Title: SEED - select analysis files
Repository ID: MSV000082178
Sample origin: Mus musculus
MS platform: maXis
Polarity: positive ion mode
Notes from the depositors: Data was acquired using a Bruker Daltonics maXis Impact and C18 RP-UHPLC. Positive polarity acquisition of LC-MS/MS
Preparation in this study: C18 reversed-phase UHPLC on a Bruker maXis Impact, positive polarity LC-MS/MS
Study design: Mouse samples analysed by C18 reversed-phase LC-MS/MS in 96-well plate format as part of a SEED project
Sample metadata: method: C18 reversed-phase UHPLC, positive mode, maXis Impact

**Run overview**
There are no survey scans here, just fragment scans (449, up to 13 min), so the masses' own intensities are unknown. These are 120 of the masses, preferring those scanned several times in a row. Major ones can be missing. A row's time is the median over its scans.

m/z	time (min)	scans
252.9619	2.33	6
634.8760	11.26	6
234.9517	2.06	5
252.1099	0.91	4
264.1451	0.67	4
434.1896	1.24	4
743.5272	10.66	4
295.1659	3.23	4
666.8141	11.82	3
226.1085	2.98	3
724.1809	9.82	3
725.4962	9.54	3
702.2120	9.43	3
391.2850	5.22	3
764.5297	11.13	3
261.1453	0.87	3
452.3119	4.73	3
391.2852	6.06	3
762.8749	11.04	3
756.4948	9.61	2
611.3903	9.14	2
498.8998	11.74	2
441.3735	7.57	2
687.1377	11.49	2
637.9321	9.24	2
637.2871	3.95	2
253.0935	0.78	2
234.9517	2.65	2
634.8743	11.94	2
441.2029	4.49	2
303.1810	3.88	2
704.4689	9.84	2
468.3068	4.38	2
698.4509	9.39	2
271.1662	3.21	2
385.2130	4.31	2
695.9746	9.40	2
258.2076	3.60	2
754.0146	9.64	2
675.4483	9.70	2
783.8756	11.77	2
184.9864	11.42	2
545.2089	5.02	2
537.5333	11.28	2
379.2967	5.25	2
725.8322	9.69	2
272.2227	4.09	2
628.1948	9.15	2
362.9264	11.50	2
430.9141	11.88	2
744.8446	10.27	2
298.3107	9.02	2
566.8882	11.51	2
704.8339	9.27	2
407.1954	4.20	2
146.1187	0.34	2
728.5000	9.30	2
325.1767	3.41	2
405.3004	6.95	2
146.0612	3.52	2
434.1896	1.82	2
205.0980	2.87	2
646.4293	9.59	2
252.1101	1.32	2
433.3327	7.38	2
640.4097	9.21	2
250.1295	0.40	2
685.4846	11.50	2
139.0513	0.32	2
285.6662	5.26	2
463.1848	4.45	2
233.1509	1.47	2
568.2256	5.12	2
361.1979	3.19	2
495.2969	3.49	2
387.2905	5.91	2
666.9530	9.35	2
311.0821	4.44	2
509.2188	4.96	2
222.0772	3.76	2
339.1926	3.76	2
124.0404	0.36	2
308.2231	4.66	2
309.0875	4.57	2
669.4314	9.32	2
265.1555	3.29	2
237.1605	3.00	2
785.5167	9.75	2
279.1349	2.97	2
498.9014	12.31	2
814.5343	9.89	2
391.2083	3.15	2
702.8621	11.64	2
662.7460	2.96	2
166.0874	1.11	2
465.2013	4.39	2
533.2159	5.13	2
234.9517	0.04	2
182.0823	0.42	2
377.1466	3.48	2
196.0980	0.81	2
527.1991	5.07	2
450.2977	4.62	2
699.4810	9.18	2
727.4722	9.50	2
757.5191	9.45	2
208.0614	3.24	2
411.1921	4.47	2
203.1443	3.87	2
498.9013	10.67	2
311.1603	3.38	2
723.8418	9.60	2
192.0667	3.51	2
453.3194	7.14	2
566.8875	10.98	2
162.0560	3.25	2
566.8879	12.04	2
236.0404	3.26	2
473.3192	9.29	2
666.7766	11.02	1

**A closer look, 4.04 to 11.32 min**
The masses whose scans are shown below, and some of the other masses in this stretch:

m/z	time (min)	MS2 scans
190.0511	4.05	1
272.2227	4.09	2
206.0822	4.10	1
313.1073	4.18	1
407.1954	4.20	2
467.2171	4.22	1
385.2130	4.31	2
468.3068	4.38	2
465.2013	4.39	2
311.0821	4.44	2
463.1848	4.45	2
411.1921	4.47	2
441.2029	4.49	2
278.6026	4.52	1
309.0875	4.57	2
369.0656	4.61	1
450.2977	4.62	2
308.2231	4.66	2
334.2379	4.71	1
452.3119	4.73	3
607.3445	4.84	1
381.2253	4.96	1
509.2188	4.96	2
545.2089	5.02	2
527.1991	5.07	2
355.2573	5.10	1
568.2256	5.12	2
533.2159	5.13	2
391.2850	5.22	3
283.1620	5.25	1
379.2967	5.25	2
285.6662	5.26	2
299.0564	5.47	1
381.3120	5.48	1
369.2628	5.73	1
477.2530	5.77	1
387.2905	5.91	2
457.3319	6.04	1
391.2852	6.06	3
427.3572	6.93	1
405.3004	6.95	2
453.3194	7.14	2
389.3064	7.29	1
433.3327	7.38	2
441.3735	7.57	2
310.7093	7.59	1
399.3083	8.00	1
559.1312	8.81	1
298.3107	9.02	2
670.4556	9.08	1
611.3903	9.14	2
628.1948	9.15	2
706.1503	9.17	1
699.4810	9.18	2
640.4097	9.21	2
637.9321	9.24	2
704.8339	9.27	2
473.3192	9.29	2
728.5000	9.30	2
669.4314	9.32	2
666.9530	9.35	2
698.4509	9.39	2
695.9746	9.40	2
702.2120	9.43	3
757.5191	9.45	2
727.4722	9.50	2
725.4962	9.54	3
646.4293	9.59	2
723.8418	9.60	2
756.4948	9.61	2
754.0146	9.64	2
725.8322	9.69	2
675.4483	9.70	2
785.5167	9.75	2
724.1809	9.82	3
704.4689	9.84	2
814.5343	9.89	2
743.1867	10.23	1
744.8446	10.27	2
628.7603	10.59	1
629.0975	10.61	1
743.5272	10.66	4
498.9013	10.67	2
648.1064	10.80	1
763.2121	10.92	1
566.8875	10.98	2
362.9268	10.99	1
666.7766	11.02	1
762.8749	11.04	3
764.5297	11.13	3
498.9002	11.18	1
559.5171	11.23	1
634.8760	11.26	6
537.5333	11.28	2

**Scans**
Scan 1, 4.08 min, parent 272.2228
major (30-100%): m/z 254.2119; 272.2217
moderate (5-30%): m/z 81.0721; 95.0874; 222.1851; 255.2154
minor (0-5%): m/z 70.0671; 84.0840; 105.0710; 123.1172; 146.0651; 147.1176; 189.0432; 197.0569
Tentatively COC(=O)CCCCCCCC1CCC(O)C(C)N1 (C15H29NO3, [M+H]+). Estimated probability 0.52.
Ranked candidates for C15H29NO3 [M+H]+: COC(=O)CCCCCCCC1CCC(O)C(C)N1 0.52; other 0.48
Fragment ions: 272.2217 C15H30NO3+ precursor; 254.2119 C15H28NO2+ (loss of H2O); 222.1851 C14H24NO+; 95.0874 C7H11+; 81.0721 C6H9+

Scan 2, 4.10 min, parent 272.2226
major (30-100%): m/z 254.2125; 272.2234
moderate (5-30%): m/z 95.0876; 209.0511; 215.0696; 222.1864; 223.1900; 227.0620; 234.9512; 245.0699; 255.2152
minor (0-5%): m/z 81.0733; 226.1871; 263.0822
Tentatively COC(=O)CCCCCCCC1CCC(O)C(C)N1 (C15H29NO3, [M+H]+). Estimated probability 0.51.
Ranked candidates for C15H29NO3 [M+H]+: COC(=O)CCCCCCCC1CCC(O)C(C)N1 0.51; other 0.49
Fragment ions: 272.2234 C15H30NO3+ precursor; 254.2125 C15H28NO2+ (loss of H2O); 222.1864 C14H24NO+; 95.0876 C7H11+

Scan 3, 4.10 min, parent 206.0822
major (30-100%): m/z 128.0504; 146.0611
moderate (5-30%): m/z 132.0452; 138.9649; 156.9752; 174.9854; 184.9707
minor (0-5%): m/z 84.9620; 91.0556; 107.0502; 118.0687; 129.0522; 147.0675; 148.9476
Tentatively Methyl oxindole-3-acetate, COC(=O)CC1C(=O)Nc2ccccc21 (C11H11NO3, [M+H]+). Estimated probability 0.69.
Ranked candidates for C11H11NO3 [M+H]+: Methyl oxindole-3-acetate, COC(=O)CC1C(=O)Nc2ccccc21 0.69; 2-(4-oxo-2,3-dihydro-1H-quinolin-2-yl)acetic acid, O=C(O)CC1CC(=O)c2ccccc2N1 0.04; other 0.27
Fragment ions: 146.0611 C9H8NO+ (loss of C2H4O2); 132.0452 C8H6NO+ (loss of C3H6O2); 128.0504 C9H6N+ (loss of C2H6O3)

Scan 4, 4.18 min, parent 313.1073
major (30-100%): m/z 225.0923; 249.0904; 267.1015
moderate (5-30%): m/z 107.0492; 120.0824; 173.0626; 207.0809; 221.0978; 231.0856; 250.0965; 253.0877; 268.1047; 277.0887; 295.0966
C18H17O5+; most likely C18H16O5 as [M+H]+. No structure assigned. Estimated probability 0.86.
Fragment ions: 295.0966 C18H15O4+ (loss of H2O); 277.0887 C18H13O3+ (loss of 2 H2O); 267.1015 C17H15O3+ (loss of CH2O2); 253.0877 C16H13O3+ (loss of C2H4O2); 249.0904 C17H13O2+ (loss of CH2O2 + H2O); 225.0923 C15H13O2+ (loss of C3H4O3); 221.0978 C16H13O+ (loss of C2H4O4); 207.0809 C15H11O+; 173.0626 C11H9O2+; 107.0492 C7H7O+

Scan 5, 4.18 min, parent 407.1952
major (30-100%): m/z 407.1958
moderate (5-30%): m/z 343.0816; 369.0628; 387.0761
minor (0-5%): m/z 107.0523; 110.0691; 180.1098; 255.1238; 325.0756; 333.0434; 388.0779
Tentative composition C22H28N2NaO4+. This ion alone may not settle the call.

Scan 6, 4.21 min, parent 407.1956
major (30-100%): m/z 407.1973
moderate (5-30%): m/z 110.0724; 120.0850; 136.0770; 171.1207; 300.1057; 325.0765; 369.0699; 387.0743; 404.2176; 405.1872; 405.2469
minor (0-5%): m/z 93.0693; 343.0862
Ion formula C22H28N2NaO4+; adduct and structure open. This ion alone may not settle the call.

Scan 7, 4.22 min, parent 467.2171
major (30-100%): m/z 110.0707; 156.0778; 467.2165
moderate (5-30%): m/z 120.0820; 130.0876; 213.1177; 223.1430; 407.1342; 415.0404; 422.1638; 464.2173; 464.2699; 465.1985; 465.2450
Losses from the precursor: C2H7N to 422.1638. Low-mass fragments fit 120.0820 C8H10N+.

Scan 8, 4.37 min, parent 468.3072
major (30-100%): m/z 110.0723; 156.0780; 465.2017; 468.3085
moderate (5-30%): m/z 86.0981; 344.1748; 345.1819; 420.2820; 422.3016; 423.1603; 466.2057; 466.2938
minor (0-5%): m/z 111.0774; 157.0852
Losses from the precursor: CH2O2 to 422.3016. Low-mass fragments fit 86.0981 C5H12N+.

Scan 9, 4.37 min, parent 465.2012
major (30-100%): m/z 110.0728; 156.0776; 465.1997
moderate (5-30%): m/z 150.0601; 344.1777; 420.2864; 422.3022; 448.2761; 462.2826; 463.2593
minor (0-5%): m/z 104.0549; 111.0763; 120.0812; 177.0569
C24H30N2NaO6+; most likely C24H30N2O6 as [M+Na]+. No structure assigned. This ion alone may not settle the call. Estimated probability 0.86.
Fragment ions: 465.1997 C24H30N2NaO6+ precursor; 177.0569 C10H9O3+; 120.0812 C8H10N+

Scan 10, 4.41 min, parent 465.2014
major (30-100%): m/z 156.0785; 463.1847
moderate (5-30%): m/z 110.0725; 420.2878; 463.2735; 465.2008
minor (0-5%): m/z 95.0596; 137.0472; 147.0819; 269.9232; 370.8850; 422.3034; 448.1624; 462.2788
Ion formula C24H30N2NaO6+; adduct and structure open. This ion alone may not settle the call.

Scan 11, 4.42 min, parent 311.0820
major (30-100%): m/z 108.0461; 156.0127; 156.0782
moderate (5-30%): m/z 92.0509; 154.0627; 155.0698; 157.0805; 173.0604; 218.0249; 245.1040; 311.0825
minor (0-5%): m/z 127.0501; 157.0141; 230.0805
Likely Sulfadimethoxine, COc1cc(NS(=O)(=O)c2ccc(N)cc2)nc(OC)n1 (C12H14N4O4S, [M+H]+). Estimated probability 0.79.
Ranked candidates for C12H14N4O4S [M+H]+: Sulfadimethoxine, COc1cc(NS(=O)(=O)c2ccc(N)cc2)nc(OC)n1 0.79; sulphamoprine, COc1cc(OC)nc(NS(=O)(=O)c2ccc(N)cc2)n1 0.09; Sulfadoxine, COc1ncnc(NS(=O)(=O)c2ccc(N)cc2)c1OC 0.05; other 0.07
Fragment ions: 311.0825 C12H15N4O4S+ precursor; 245.1040 C12H13N4O2+ (loss of H2O2S); 218.0249 C6H8N3O4S+ (*S(=O)(=O)Nc1cc(OC)nc(OC)n1); 156.0782 C6H10N3O2+ (*Nc1cc(OC)nc(OC)n1); 156.0127 C6H6NO2S+ (*S(=O)(=O)c1ccc(N)cc1); 154.0627 C6H8N3O2+ (*Nc1cc(OC)nc(OC)n1); 127.0501 C5H7N2O2+; 108.0461 C6H6NO+; 92.0509 C6H6N+ (*c1ccc(N)cc1)

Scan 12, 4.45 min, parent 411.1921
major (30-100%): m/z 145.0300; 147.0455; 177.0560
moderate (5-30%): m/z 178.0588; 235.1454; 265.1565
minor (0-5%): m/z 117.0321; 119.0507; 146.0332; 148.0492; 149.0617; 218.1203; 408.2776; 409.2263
Likely COc1cc(C=CC(=O)NCCCCNC(=O)C=Cc2ccc(O)cc2)ccc1O (C23H26N2O5, [M+H]+). Estimated probability 0.72. Likely class: Cinnamic acids and derivatives.
Ranked candidates for C23H26N2O5 [M+H]+: COc1cc(C=CC(=O)NCCCCNC(=O)C=Cc2ccc(O)cc2)ccc1O 0.72; Coumaroyl feruloylputrescine, COc1cc(C=CC(=O)N(CCCCN)C(=O)C=Cc2ccc(O)cc2)ccc1O 0.04; other 0.24
Fragment ions: 265.1565 C14H21N2O3+; 235.1454 C13H19N2O2+ (*NCCCCNC(=O)C=Cc1ccc(O)cc1); 177.0560 C10H9O3+ feruloyl acylium; 147.0455 C9H7O2+ coumaroyl acylium; 145.0300 C9H5O2+

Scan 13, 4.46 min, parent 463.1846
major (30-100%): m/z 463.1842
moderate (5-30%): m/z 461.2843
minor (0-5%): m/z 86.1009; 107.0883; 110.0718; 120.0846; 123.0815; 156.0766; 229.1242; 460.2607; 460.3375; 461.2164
Ion formula C24H28N2NaO6+; adduct and structure open. This ion alone may not settle the call.

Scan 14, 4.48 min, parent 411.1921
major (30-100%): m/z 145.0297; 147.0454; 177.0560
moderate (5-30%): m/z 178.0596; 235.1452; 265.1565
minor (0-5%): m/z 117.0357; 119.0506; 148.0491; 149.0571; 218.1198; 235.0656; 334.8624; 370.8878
Likely COc1cc(C=CC(=O)NCCCCNC(=O)C=Cc2ccc(O)cc2)ccc1O (C23H26N2O5, [M+H]+). Estimated probability 0.71. Likely class: Cinnamic acids and derivatives.
Ranked candidates for C23H26N2O5 [M+H]+: COc1cc(C=CC(=O)NCCCCNC(=O)C=Cc2ccc(O)cc2)ccc1O 0.71; Coumaroyl feruloylputrescine, COc1cc(C=CC(=O)N(CCCCN)C(=O)C=Cc2ccc(O)cc2)ccc1O 0.04; other 0.25
Fragment ions: 265.1565 C14H21N2O3+; 235.1452 C13H19N2O2+ (*NCCCCNC(=O)C=Cc1ccc(O)cc1); 177.0560 C10H9O3+ feruloyl acylium; 147.0454 C9H7O2+ coumaroyl acylium; 145.0297 C9H5O2+; 119.0506 C8H7O+ (*C=Cc1ccc(O)cc1); 117.0357 C8H5O+

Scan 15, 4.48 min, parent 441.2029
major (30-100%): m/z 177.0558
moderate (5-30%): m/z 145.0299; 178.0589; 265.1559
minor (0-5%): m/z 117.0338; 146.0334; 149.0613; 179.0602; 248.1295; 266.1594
Level 2: Diferuloyl putrescine | C24H28N2O6 | [M+H]+ | COc1cc(C=CC(=O)NCCCCNC(=O)C=Cc2ccc(O)c(OC)c2)ccc1O.
Fragment ions: 265.1559 C14H21N2O3+ (*NCCCCNC(=O)C=Cc1ccc(O)c(OC)c1); 248.1295 C14H18NO3+ (*CCCCNC(=O)C=Cc1ccc(O)c(OC)c1); 177.0558 C10H9O3+ feruloyl acylium; 149.0613 C9H9O2+ (*C=Cc1ccc(O)c(OC)c1); 145.0299 C9H5O2+; 117.0338 C8H5O+

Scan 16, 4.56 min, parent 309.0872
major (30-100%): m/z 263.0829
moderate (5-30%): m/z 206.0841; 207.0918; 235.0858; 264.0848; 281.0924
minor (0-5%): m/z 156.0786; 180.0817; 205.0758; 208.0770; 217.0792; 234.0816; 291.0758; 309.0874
Likely Flazin, O=C(O)c1cc2c([nH]c3ccccc32)c(-c2ccc(CO)o2)n1 (C17H12N2O4, [M+H]+). Estimated probability 0.81.
Ranked candidates for C17H12N2O4 [M+H]+: Flazin, O=C(O)c1cc2c([nH]c3ccccc32)c(-c2ccc(CO)o2)n1 0.81; other 0.19
Fragment ions: 309.0874 C17H13N2O4+ precursor; 281.0924 C16H13N2O3+ (loss of CO); 263.0829 C16H11N2O2+ (loss of CH2O2); 207.0918 C14H11N2+; 205.0758 C14H9N2+

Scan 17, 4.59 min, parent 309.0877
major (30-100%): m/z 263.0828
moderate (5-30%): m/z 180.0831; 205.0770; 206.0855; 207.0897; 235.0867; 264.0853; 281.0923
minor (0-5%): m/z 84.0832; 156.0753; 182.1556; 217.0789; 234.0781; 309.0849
Likely Flazin, O=C(O)c1cc2c([nH]c3ccccc32)c(-c2ccc(CO)o2)n1 (C17H12N2O4, [M+H]+). Estimated probability 0.80. Likely class: Harmala alkaloids.
Ranked candidates for C17H12N2O4 [M+H]+: Flazin, O=C(O)c1cc2c([nH]c3ccccc32)c(-c2ccc(CO)o2)n1 0.80; other 0.20
Fragment ions: 281.0923 C16H13N2O3+ (loss of CO); 263.0828 C16H11N2O2+ (loss of CH2O2); 235.0867 C15H11N2O+ (loss of C2H2O3); 205.0770 C14H9N2+; 180.0831 C13H10N+

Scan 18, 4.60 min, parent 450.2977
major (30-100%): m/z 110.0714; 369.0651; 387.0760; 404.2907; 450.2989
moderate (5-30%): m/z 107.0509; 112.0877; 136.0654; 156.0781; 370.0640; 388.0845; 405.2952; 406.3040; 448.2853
C24H40N3O5+; most likely C24H39N3O5 as [M+H]+. No structure assigned.

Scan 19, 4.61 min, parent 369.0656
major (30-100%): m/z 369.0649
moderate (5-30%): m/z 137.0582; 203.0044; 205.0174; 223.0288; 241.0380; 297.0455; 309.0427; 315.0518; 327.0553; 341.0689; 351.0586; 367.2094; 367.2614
Tentative composition C19H14ClN2O4+. Estimated probability 0.52.
Fragment ions: 369.0649 C19H14ClN2O4+ precursor; 351.0586 C19H12ClN2O3+ (loss of H2O); 341.0689 C18H14ClN2O3+ (loss of CO); 327.0553 C17H12ClN2O3+ (loss of C2H2O); 309.0427 C17H10ClN2O2+ (loss of C2H4O2); 297.0455 C16H10ClN2O2+ (loss of C3H4O2); 205.0174 C10H6ClN2O+

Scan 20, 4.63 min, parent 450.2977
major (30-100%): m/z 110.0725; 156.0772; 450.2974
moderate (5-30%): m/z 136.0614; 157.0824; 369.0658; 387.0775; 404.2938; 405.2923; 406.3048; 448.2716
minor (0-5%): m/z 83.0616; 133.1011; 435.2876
C24H40N3O5+; most likely C24H39N3O5 as [M+H]+. No structure assigned. Estimated probability 0.78.
Fragment ions: 450.2974 C24H40N3O5+ precursor; 404.2938 C23H38N3O3+ (loss of CH2O2); 156.0772 C6H10N3O2+; 136.0614 C4H10NO4+; 133.1011 C10H13+; 110.0725 C5H8N3+; 83.0616 C4H7N2+

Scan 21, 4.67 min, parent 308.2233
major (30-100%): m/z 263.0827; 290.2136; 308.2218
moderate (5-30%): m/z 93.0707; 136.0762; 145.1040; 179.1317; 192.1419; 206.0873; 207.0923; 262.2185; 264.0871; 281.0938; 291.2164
C18H30NO3+; most likely C18H29NO3 as [M+H]+. No structure assigned.

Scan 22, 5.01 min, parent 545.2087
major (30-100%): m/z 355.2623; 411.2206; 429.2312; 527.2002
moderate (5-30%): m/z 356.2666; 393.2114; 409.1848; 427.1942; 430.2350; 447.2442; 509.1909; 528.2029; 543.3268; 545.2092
Tentative formulas, best first: C25H39O9P2+, score 0.26; C26H33N4O7S+, score 0.09. Losses from the precursor: H2O to 527.2002, 2 H2O to 509.1909.

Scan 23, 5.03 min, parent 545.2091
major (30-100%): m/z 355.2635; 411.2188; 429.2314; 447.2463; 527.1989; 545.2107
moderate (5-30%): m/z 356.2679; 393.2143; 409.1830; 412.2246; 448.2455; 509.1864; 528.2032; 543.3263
Losses from the precursor: H2O to 527.1989, 2 H2O to 509.1864.

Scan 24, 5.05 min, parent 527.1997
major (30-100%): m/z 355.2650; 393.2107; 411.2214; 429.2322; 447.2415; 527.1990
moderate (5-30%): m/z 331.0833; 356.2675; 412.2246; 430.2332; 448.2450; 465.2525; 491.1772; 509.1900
Tentative formulas, best first: C25H37O8P2+, score 0.71. If right, neutral C25H36O8P2, [M+H]+. Assuming C25H37O8P2+: peaks explained: 509.1900 C25H35O7P2+, 491.1772 C25H33O6P2+, 355.2650 C24H35O2+. Losses from the precursor: H2O to 509.1900, 2 H2O to 491.1772.

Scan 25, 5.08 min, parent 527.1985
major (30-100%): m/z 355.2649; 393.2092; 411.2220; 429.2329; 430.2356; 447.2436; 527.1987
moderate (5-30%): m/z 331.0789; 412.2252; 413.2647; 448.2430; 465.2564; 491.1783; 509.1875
Tentative formulas, best first: C25H37O8P2+, score 0.76. If right, neutral C25H36O8P2, [M+H]+. Assuming C25H37O8P2+: assigned ions: 509.1875 C25H35O7P2+, 491.1783 C25H33O6P2+, 355.2649 C24H35O2+, 331.0789 C17H16O5P+. Losses from the precursor: H2O to 509.1875, 2 H2O to 491.1783.

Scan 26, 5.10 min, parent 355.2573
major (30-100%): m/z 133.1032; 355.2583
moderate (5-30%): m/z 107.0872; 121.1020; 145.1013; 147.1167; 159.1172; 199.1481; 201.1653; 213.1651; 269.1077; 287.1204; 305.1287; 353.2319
Low-mass fragments fit 107.0872 C8H11+.

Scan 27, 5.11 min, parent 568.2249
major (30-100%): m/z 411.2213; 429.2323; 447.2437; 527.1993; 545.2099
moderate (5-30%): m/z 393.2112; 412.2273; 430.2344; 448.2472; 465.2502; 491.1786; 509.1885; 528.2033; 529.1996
Tentative formulas, best first: C27H38NO10S+, score 0.11.

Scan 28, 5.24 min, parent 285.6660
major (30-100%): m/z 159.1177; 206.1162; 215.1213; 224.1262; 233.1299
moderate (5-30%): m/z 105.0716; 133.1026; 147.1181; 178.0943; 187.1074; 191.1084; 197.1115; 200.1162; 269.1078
Not annotated.

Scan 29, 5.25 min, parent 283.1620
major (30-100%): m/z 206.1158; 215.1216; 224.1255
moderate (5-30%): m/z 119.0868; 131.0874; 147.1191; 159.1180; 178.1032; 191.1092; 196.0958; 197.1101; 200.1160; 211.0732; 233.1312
Low-mass fragments fit 131.0874 C10H11+.

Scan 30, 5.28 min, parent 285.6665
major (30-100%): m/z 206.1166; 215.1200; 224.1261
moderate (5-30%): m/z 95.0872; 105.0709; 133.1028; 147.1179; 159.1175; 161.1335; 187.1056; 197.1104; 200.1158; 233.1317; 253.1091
Unassigned.

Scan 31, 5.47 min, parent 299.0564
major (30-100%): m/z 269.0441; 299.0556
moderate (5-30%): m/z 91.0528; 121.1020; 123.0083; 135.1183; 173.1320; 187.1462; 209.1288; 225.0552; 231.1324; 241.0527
Tentative composition C16H11O6+. Estimated probability 0.66.
Ranked candidates for C16H10O6 [M+H]+: O=c1oc2cc(O)c(O)cc2cc1-c1ccc2cc1OCO2 0.16; 5-hydroxypseudobaptigenin, O=c1c(-c2ccc3c(c2)OCO3)coc2cc(O)cc(O)c12 0.07; O=c1c(-c2cc3c(cc2O)OCO3)coc2cc(O)ccc12 0.07; 7,2'-Dihydroxy-4',5'-methylenedioxy-3-phenylcoumarin, O=c1oc2cc(O)ccc2cc1-c1cc2c(cc1O)OCO2 0.06; other 0.64
Fragment ions: 299.0556 C16H11O6+ precursor; 269.0441 C15H9O5+ (loss of CH2O); 241.0527 C14H9O4+ (loss of C2H2O2); 225.0552 C14H9O3+ (loss of C2H2O3)

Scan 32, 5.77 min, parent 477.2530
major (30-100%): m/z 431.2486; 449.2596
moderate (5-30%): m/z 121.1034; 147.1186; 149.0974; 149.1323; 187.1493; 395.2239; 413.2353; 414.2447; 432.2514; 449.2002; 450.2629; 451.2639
Tentative formulas, best first: C26H37O8+, score 0.32; C32H33N2O2+, score 0.13. Losses from the precursor: CO to 449.2596, CH2O2 to 431.2486, CH2O2 + H2O to 413.2353. Low-mass fragments fit 147.1186 C11H15+, 121.1034 C9H13+.

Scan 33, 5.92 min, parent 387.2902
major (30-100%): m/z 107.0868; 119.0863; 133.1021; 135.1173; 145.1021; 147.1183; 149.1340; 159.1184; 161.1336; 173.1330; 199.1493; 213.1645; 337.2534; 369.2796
Likely COC(=O)CCC(C)C1CCC2C3C(O)C(O)C4CC(O)CCC4(C)C3CCC12C or a close isomer (C25H42O5, [M+H-2H2O]+). Estimated probability 0.83.
Ranked candidates: COC(=O)CCC(C)C1CCC2C3C(O)C(O)C4CC(O)CCC4(C)C3CCC12C as [M+H-2H2O]+ 0.23; COC(=O)CCC(C)C1CCC2C3C(O)CC4(O)CC(O)CCC4(C)C3CCC12C as [M+H-2H2O]+ 0.08; COC(=O)CCC(C)C1CCC2C3CC(=O)C4CC(O)CCC4(C)C3CCC12C as [M+H-H2O]+ 0.04; other 0.65
Fragment ions: 369.2796 C25H37O2+ (loss of H2O); 337.2534 C24H33O+; 213.1645 C16H21+; 199.1493 C15H19+; 173.1330 C13H17+; 161.1336 C12H17+; 159.1184 C12H15+; 149.1340 C11H17+; 147.1183 C11H15+; 145.1021 C11H13+; 135.1173 C10H15+; 133.1021 C10H13+; 119.0863 C9H11+; 107.0868 C8H11+

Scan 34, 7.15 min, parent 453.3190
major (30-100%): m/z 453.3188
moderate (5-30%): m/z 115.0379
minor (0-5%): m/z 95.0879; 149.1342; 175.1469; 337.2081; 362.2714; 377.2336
C24H46NaO6+; most likely C24H46O6 as [M+Na]+. No structure assigned. A better scan would help confirm this. Estimated probability 0.88.
Fragment ions: 453.3188 C24H46NaO6+ precursor; 149.1342 C11H17+; 115.0379 C3H8NaO3+; 95.0879 C7H11+

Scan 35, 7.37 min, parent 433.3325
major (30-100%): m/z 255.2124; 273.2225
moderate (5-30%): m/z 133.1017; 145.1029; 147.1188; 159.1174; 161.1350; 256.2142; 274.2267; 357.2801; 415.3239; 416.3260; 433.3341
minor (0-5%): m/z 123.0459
[M+H]+ of C27H44O4; a weak lead is Barbourgenin, CC1C2C(CC3C4CCC5CC(O)CCC5(C)C4CCC32C)OC12CCC(CO)CO2 or something close to it. Estimated probability 0.50.
Fragment ions: 433.3341 C27H45O4+ precursor; 415.3239 C27H43O3+ (loss of H2O); 357.2801 C24H37O2+ (loss of C3H8O2); 273.2225 C19H29O+; 255.2124 C19H27+; 161.1350 C12H17+; 159.1174 C12H15+; 147.1188 C11H15+; 145.1029 C11H13+; 133.1017 C10H13+; 123.0459 C7H7O2+

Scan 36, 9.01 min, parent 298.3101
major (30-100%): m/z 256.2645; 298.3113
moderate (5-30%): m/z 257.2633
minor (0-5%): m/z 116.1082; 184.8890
C19H40NO+; most likely C19H39NO as [M+H]+. No structure assigned. Estimated probability 0.99. Likely class: Fatty Acyls.
Ranked candidates for C19H39NO [M+H]+: Hexadecanoic acid propylamide, CCCCCCCCCCCCCCCC(=O)NCCC 0.15; Palmitoylisopropylamide, CCCCCCCCCCCCCCCC(=O)NC(C)C 0.09; other 0.76
Fragment ions: 298.3113 C19H40NO+ precursor; 256.2645 C16H34NO+ (loss of C3H6); 116.1082 C6H14NO+

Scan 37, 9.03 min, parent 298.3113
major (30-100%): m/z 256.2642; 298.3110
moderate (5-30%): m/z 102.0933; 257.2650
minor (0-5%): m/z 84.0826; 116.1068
C19H40NO+; most likely C19H39NO as [M+H]+. No structure assigned. Estimated probability 0.99.
Ranked candidates for C19H39NO [M+H]+: Hexadecanoic acid propylamide, CCCCCCCCCCCCCCCC(=O)NCCC 0.15; Palmitoylisopropylamide, CCCCCCCCCCCCCCCC(=O)NC(C)C 0.09; other 0.76
Fragment ions: 298.3110 C19H40NO+ precursor; 256.2642 C16H34NO+ (loss of C3H6); 116.1068 C6H14NO+; 102.0933 C5H12NO+; 84.0826 C5H10N+

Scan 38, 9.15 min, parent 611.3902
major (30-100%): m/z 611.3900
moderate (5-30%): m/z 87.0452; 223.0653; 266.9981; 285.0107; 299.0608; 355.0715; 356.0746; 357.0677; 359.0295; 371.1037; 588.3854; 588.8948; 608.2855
Reads as siloxane background ion. Estimated probability 0.95.

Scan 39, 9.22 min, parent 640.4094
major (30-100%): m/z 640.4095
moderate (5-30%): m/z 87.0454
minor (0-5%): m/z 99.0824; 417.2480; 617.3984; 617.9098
Low-mass fragments fit 99.0824 C6H11O+, 87.0454 C4H7O2+.

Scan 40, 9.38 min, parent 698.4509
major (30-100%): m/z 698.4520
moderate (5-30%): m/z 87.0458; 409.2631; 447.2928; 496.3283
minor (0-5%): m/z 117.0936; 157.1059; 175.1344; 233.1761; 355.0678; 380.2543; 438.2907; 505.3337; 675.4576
Reads as siloxane background ion. A better scan would help confirm this. Estimated probability 0.93.

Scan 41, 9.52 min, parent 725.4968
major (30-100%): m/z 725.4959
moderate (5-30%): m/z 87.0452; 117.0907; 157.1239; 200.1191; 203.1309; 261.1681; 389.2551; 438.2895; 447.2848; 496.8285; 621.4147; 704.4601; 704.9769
Low-mass fragments fit 87.0452 C4H7O2+.

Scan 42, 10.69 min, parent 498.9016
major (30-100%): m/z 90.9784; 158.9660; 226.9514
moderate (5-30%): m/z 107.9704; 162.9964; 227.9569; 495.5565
Reads as salt cluster ion. Estimated probability 0.96.

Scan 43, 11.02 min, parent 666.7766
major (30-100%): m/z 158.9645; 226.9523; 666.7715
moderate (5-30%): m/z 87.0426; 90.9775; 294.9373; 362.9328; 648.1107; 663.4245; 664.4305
Reads as inorganic or metal-containing ion. Estimated probability 0.80.

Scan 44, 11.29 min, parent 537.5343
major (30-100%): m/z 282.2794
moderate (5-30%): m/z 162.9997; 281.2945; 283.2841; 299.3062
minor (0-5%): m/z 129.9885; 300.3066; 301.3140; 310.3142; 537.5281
[M+H]+ of C34H68N2O2; a weak lead is N-[2-(hexadecanoylamino)ethyl]hexadecanamide, CCCCCCCCCCCCCCCC(=O)NCCNC(=O)CCCCCCCCCCCCCCC or something close to it. Estimated probability 0.68.
Fragment ions: 299.3062 C18H39N2O+; 282.2794 C18H36NO+; 281.2945 C18H37N2+

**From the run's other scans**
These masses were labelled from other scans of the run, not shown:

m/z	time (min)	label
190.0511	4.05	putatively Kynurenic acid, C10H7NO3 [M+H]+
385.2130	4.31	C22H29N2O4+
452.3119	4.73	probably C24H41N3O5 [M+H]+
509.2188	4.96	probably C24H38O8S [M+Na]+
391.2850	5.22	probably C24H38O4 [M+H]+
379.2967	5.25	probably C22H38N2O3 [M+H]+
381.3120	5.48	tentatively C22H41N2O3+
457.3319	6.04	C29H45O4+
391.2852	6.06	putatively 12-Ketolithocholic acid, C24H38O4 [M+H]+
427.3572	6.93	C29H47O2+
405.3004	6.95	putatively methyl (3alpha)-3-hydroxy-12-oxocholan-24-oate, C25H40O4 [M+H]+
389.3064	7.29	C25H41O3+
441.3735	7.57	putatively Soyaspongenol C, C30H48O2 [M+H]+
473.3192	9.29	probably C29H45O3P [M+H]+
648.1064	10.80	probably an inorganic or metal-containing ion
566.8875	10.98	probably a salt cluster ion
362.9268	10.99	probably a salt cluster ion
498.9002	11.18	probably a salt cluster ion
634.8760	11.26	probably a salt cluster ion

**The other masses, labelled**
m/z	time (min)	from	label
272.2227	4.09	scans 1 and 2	tentatively COC(=O)CCCCCCCC1CCC(O)C(C)N1, C15H29NO3 [M+H]+
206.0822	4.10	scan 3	tentatively Methyl oxindole-3-acetate, C11H11NO3 [M+H]+
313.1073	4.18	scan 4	probably C18H16O5 [M+H]+
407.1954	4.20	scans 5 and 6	tentatively C22H28N2NaO4+
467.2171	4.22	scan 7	unknown
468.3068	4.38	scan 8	unknown
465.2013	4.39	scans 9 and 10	probably C24H30N2O6 [M+Na]+
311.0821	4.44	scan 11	likely Sulfadimethoxine, C12H14N4O4S [M+H]+, often an added standard
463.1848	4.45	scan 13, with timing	probably [M+Na]+ of the molecule that gives 441.2029 (putatively Diferuloyl putrescine)
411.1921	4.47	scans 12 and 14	likely COc1cc(C=CC(=O)NCCCCNC(=O)C=Cc2ccc(O)cc2)ccc1O, C23H26N2O5 [M+H]+
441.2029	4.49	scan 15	putatively Diferuloyl putrescine, C24H28N2O6 [M+H]+
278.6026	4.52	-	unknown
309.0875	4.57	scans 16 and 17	likely Flazin, C17H12N2O4 [M+H]+
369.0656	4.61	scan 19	tentatively C19H14ClN2O4+
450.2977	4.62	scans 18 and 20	probably C24H39N3O5 [M+H]+
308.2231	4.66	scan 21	probably C18H29NO3 [M+H]+
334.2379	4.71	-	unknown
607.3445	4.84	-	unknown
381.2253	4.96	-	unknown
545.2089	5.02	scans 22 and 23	unknown
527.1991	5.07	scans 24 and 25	unknown
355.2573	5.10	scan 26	unknown
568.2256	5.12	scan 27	unknown
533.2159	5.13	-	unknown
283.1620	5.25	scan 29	unknown
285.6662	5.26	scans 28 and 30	unknown
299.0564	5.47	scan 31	tentatively C16H11O6+
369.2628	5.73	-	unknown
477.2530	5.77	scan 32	unknown
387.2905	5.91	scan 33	likely COC(=O)CCC(C)C1CCC2C3C(O)C(O)C4CC(O)CCC4(C)C3CCC12C or an isomer, C25H42O5 [M+H-2H2O]+
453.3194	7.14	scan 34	probably C24H46O6 [M+Na]+
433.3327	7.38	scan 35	tentatively Barbourgenin or an isomer, C27H44O4 [M+H]+
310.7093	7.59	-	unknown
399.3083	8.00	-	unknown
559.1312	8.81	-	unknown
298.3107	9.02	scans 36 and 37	probably C19H39NO [M+H]+
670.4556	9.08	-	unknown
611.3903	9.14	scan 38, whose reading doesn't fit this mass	unknown
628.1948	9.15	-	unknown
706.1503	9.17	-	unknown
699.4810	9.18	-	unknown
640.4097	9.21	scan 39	unknown
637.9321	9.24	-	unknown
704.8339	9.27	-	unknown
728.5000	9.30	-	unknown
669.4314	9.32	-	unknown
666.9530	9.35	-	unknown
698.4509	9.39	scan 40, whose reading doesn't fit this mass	unknown
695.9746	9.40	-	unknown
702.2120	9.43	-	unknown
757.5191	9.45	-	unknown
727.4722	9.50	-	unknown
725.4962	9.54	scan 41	unknown
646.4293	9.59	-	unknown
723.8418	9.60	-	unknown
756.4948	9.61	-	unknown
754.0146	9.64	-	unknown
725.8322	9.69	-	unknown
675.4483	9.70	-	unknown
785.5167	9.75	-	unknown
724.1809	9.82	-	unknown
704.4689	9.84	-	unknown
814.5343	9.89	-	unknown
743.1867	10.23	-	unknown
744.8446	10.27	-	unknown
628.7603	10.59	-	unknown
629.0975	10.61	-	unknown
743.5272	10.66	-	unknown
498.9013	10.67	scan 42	probably a salt cluster ion
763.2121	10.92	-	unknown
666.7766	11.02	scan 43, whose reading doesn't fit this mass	unknown
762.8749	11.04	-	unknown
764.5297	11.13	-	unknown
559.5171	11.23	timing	probably [M+Na]+ of the molecule that gives 537.5333 (tentatively N-[2-(hexadecanoylamino)ethyl]hexadecanamide or an isomer), usually a lab contaminant
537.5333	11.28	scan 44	tentatively N-[2-(hexadecanoylamino)ethyl]hexadecanamide or an isomer, C34H68N2O2 [M+H]+, usually a lab contaminant

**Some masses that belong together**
- At 4.49 min, 2 masses probably come from one molecule, putatively Diferuloyl putrescine (C24H28N2O6): 441.2029 [M+H]+ and 463.1848 [M+Na]+.
- At 11.28 min, 2 masses probably come from one molecule, tentatively N-[2-(hexadecanoylamino)ethyl]hexadecanamide or an isomer (C34H68N2O2), usually a lab contaminant: 537.5333 [M+H]+ and 559.5171 [M+Na]+.